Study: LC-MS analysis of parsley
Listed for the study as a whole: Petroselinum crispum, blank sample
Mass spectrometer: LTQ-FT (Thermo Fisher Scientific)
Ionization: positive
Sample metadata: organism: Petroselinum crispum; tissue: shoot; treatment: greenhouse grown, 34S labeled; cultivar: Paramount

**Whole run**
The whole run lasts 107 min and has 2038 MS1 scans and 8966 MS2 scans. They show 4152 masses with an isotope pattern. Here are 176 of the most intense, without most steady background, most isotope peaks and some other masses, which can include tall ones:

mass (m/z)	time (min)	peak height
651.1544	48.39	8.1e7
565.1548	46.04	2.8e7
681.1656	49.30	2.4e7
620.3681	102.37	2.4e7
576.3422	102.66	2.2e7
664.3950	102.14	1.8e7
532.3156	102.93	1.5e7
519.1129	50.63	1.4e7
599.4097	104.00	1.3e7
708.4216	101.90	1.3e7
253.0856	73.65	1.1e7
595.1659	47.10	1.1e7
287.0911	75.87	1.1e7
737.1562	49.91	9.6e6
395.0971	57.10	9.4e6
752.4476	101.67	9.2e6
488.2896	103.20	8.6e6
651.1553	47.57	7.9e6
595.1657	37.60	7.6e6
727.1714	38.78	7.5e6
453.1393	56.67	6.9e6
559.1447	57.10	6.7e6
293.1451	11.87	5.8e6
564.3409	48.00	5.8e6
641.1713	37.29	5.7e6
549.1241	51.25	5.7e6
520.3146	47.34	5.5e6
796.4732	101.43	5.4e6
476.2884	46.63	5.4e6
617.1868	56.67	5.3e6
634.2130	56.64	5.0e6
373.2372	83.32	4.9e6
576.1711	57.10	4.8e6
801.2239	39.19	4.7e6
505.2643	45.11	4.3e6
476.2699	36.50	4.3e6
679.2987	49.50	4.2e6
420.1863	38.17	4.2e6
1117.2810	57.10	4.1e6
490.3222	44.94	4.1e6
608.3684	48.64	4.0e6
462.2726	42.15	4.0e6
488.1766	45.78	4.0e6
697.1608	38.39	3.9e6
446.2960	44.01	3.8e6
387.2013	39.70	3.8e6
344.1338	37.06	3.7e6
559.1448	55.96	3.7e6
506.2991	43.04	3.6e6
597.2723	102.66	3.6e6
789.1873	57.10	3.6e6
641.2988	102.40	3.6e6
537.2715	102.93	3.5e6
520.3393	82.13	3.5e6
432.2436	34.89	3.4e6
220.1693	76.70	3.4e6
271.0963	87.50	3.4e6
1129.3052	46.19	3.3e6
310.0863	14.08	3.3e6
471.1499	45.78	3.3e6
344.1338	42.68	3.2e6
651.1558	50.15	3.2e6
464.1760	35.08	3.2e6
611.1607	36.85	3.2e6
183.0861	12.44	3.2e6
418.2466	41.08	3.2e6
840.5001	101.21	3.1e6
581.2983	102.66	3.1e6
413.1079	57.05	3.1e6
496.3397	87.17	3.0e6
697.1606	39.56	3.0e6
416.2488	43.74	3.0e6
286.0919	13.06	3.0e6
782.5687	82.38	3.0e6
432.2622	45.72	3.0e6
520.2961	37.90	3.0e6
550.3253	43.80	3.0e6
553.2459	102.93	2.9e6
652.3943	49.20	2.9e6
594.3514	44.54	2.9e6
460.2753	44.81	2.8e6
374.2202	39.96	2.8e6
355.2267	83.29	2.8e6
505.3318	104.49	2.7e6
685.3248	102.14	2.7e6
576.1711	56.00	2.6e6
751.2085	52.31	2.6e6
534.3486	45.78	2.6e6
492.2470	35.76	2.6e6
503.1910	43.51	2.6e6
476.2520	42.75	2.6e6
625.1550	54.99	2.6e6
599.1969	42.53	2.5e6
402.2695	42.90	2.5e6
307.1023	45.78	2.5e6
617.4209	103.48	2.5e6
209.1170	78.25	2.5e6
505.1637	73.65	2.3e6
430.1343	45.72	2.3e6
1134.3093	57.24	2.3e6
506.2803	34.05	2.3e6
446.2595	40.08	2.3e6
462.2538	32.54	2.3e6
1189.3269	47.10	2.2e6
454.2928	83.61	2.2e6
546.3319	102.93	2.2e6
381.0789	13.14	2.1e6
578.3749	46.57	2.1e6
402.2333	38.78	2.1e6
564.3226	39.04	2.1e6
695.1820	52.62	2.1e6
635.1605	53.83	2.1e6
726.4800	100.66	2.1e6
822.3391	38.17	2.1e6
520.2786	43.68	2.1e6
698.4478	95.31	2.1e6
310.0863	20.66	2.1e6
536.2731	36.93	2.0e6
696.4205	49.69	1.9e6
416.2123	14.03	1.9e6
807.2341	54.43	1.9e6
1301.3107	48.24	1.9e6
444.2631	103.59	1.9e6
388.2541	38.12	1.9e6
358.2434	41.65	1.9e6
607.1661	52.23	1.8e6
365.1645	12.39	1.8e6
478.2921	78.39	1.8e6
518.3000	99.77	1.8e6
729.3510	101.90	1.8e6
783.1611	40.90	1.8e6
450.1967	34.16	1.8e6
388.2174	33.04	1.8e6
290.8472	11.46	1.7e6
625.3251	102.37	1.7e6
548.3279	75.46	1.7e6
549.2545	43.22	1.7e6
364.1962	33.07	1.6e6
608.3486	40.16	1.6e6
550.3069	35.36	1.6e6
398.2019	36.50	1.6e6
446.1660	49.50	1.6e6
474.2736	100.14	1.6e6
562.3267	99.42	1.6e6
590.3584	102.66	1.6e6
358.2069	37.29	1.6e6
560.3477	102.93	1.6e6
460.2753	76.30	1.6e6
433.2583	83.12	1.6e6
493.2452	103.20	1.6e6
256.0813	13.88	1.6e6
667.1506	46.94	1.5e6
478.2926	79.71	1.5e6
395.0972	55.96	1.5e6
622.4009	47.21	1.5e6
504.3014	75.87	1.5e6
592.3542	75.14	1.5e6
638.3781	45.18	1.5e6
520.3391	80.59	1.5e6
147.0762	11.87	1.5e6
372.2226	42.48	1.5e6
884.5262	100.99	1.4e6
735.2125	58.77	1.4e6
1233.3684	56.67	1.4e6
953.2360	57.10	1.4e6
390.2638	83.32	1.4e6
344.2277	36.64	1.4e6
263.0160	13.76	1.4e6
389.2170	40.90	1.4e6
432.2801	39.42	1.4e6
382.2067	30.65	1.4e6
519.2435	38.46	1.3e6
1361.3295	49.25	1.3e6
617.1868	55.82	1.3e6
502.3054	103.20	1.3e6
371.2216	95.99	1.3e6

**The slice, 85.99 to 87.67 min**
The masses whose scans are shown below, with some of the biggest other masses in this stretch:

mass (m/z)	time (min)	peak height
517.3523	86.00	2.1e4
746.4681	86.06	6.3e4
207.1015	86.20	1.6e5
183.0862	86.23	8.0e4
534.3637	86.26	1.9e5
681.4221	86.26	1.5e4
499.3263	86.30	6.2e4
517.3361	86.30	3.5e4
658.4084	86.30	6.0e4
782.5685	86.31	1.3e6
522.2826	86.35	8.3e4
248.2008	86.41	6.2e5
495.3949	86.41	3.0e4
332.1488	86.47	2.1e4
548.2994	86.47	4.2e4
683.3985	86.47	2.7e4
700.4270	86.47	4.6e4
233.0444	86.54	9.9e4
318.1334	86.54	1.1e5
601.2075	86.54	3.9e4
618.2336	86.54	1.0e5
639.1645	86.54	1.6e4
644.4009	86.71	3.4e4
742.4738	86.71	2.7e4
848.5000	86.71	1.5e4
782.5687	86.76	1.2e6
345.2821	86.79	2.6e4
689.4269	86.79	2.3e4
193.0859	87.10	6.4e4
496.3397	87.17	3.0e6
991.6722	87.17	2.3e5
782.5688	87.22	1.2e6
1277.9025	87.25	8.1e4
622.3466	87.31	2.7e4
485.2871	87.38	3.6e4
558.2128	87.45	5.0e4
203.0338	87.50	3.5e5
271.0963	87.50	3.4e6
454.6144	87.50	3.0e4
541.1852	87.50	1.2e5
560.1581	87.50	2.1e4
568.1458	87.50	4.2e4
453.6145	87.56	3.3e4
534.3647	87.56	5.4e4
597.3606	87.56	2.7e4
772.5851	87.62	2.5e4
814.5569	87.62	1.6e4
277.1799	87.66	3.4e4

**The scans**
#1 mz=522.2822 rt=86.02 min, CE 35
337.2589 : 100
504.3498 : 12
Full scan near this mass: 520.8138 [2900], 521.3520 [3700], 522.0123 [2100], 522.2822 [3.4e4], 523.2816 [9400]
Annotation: Tentative formulas, best first: C29H41NNaO6+ 0.08.

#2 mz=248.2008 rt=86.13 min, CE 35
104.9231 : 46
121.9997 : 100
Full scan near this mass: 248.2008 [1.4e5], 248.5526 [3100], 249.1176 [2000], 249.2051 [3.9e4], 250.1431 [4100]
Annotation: Ion formula probably C16H26NO+. This scan alone may not settle the call. Some main peaks are unassigned, so the spectrum may be mixed.

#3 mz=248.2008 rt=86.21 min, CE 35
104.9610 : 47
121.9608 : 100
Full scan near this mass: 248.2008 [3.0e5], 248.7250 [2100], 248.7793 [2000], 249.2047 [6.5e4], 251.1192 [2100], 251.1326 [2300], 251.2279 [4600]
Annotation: Ion formula probably C16H26NO+. This scan alone may not settle the call. Some main peaks are unassigned, so the spectrum may be mixed.

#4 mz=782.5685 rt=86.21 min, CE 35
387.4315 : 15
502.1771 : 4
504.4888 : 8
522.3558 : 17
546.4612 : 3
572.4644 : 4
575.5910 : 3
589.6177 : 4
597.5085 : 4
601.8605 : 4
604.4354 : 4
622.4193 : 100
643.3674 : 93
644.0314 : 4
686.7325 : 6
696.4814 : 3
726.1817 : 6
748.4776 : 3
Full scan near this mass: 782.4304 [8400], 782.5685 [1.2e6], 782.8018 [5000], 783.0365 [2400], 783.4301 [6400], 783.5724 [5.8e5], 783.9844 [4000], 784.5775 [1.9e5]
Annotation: Ion formula probably C44H81NO8P+.

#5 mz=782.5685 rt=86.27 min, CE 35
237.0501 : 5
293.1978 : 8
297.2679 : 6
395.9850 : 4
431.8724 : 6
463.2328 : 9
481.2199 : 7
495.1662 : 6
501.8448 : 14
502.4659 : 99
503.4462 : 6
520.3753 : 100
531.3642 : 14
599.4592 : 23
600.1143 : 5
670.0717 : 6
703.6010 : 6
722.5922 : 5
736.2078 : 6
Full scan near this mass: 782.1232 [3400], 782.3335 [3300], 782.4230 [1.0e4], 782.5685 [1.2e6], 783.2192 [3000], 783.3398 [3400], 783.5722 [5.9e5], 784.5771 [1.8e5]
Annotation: Likely the lipid PC 36:4 (C44H80NO8P, [M+H]+). This scan alone may not settle the call. Estimated probability 0.80.
Peak formulas, by exact mass:
520.3753 C27H55NO6P+
503.4462 C33H59O3+

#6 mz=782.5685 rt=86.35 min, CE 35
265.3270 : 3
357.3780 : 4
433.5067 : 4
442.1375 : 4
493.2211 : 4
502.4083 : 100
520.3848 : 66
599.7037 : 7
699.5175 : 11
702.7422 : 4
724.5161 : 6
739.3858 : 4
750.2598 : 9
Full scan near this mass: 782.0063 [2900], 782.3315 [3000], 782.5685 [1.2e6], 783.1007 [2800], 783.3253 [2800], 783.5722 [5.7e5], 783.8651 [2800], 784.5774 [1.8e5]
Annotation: Ion formula probably C44H81NO8P+. This scan alone may not settle the call.

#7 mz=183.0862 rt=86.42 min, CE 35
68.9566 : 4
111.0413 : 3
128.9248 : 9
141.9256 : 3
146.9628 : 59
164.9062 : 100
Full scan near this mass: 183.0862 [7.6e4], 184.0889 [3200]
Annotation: Ion formula probably C6H15O6+. Some main peaks are unassigned, so the spectrum may be mixed.

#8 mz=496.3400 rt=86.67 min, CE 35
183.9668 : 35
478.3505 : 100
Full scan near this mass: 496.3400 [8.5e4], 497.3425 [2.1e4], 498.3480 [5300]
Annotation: Ion formula probably C24H51NO7P+. This scan alone may not settle the call. Some main peaks are unassigned, so the spectrum may be mixed.

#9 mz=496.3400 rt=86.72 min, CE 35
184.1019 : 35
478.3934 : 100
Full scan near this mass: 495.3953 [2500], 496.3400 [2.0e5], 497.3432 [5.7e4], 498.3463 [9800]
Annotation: Ion formula probably C24H51NO7P+. This scan alone may not settle the call. Some main peaks are unassigned, so the spectrum may be mixed.

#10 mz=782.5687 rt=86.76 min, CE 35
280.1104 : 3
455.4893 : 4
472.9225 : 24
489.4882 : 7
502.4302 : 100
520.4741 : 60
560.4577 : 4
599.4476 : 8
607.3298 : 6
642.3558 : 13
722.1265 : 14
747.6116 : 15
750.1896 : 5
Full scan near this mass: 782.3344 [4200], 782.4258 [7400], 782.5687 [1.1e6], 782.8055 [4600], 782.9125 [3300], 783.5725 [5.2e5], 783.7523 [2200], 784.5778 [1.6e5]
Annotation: Likely the lipid PC 36:4 (C44H80NO8P, [M+H]+). Estimated probability 0.74.
Peak formulas, by exact mass:
520.4741 C33H62NO3+

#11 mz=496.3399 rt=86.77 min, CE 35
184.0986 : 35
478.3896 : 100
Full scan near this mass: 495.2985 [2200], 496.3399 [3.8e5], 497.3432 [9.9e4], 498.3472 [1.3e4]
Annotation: Ion formula probably C24H51NO7P+. This scan alone may not settle the call. Some main peaks are unassigned, so the spectrum may be mixed.

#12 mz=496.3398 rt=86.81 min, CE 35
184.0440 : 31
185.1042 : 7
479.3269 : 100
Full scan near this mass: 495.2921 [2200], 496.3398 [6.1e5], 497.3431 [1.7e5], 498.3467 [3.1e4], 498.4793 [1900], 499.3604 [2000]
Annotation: Ion formula probably C24H51NO7P+. This scan alone may not settle the call. Some main peaks are unassigned, so the spectrum may be mixed.

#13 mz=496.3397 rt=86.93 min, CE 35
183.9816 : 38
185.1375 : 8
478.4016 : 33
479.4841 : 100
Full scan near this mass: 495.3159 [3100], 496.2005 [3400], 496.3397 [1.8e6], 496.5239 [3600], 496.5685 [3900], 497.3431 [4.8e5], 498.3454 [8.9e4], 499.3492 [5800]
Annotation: Ion formula probably C24H51NO7P+. This scan alone may not settle the call. Some main peaks are unassigned, so the spectrum may be mixed.

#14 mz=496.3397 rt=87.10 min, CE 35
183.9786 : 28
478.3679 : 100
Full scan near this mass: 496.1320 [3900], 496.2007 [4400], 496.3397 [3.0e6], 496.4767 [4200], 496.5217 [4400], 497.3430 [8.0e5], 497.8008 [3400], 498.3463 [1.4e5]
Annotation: Ion formula probably C24H51NO7P+. This scan alone may not settle the call. Some main peaks are unassigned, so the spectrum may be mixed.

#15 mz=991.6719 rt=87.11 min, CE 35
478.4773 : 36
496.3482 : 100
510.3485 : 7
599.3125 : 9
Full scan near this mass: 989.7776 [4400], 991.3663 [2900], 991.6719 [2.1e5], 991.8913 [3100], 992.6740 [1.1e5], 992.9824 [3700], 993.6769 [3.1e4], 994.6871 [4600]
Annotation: Ion formula probably C48H101N2O14P2+. Estimated probability 0.57.

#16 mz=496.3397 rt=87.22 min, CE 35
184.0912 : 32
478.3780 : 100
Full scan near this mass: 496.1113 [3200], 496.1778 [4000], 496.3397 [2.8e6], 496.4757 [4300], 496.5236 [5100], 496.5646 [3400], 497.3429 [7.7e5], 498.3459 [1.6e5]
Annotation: Ion formula probably C24H51NO7P+. Some main peaks are unassigned, so the spectrum may be mixed.

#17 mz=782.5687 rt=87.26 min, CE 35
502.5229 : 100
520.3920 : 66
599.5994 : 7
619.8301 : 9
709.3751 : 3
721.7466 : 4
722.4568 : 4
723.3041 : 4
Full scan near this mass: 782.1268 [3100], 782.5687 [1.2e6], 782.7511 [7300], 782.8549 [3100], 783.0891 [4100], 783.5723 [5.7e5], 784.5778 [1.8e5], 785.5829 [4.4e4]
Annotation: Ion formula probably C44H81NO8P+.

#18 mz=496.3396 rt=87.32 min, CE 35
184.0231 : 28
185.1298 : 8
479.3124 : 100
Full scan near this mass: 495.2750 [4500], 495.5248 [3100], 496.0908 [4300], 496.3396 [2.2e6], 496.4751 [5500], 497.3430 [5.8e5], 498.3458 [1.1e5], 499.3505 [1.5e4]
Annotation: Ion formula probably C24H51NO7P+. This scan alone may not settle the call. Estimated probability 0.88.
Peak formulas, by exact mass:
479.3124 C24H48O7P+ (NH3 lost)

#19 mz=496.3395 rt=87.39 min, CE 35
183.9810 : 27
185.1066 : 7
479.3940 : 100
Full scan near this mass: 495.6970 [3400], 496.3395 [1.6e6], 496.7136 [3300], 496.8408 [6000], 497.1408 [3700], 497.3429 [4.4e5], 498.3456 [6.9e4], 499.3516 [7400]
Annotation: Ion formula probably C24H51NO7P+. This scan alone may not settle the call. Some main peaks are unassigned, so the spectrum may be mixed.

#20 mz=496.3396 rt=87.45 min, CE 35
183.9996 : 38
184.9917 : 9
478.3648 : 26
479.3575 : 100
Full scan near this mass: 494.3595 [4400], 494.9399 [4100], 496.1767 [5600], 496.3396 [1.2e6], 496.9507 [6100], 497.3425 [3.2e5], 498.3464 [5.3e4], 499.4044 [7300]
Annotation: Ion formula probably C24H51NO7P+. Some main peaks are unassigned, so the spectrum may be mixed.

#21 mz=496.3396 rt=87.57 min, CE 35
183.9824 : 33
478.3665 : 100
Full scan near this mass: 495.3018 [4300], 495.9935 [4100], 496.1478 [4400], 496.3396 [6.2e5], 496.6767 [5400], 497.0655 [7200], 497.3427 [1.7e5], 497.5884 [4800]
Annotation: Ion formula C24H51NO7P+; adduct and structure open. Some main peaks are unassigned, so the spectrum may be mixed.

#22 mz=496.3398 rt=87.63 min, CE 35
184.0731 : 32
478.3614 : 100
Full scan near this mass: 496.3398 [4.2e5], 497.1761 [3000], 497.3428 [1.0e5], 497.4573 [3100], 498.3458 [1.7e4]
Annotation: Ion formula probably C24H51NO7P+. This scan alone may not settle the call. Some main peaks are unassigned, so the spectrum may be mixed.

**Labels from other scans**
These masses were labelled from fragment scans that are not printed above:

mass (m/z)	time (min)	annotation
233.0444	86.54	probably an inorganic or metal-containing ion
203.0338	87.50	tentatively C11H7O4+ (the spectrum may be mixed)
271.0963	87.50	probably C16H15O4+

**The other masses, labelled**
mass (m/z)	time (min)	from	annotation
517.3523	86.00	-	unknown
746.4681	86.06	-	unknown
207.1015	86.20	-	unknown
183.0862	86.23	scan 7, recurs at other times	tentatively C6H15O6+ (the spectrum may be mixed) (perhaps background, or a peak's tail)
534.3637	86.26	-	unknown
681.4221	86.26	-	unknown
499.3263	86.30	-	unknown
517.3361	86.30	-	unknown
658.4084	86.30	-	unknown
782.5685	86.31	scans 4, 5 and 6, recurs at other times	likely PC 36:4, C44H80NO8P [M+H]+ (perhaps background, or a peak's tail)
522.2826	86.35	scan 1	unknown
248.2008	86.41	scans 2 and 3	tentatively C16H26NO+ (the spectrum may be mixed)
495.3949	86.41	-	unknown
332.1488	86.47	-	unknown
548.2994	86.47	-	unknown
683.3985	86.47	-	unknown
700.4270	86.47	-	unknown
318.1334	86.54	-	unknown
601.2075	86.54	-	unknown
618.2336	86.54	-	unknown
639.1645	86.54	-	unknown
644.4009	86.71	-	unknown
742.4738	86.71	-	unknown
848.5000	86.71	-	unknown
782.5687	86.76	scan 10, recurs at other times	likely PC 36:4, C44H80NO8P [M+H]+ (perhaps background, or a peak's tail)
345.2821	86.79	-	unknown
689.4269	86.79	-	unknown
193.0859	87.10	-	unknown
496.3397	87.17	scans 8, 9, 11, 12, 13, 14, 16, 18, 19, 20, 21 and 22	tentatively C24H51NO7P+ (the spectrum may be mixed)
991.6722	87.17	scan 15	tentatively C48H101N2O14P2+
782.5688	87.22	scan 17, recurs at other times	tentatively C44H81NO8P+ (perhaps background, or a peak's tail)
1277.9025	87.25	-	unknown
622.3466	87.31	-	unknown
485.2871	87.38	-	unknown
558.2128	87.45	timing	probably [2M+NH4]+ of the molecule that gives 271.0963 (C16H14O4)
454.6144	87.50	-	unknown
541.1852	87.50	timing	probably [2M+H]+ of the molecule that gives 271.0963 (C16H14O4)
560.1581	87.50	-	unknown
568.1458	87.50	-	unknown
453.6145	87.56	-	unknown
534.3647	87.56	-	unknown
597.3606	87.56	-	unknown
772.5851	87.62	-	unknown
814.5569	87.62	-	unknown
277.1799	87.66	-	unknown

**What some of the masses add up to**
- At 87.50 min, 3 masses probably come from one molecule, C16H14O4: 271.0963 [M+H]+, 541.1852 [2M+H]+ and 558.2128 [2M+NH4]+.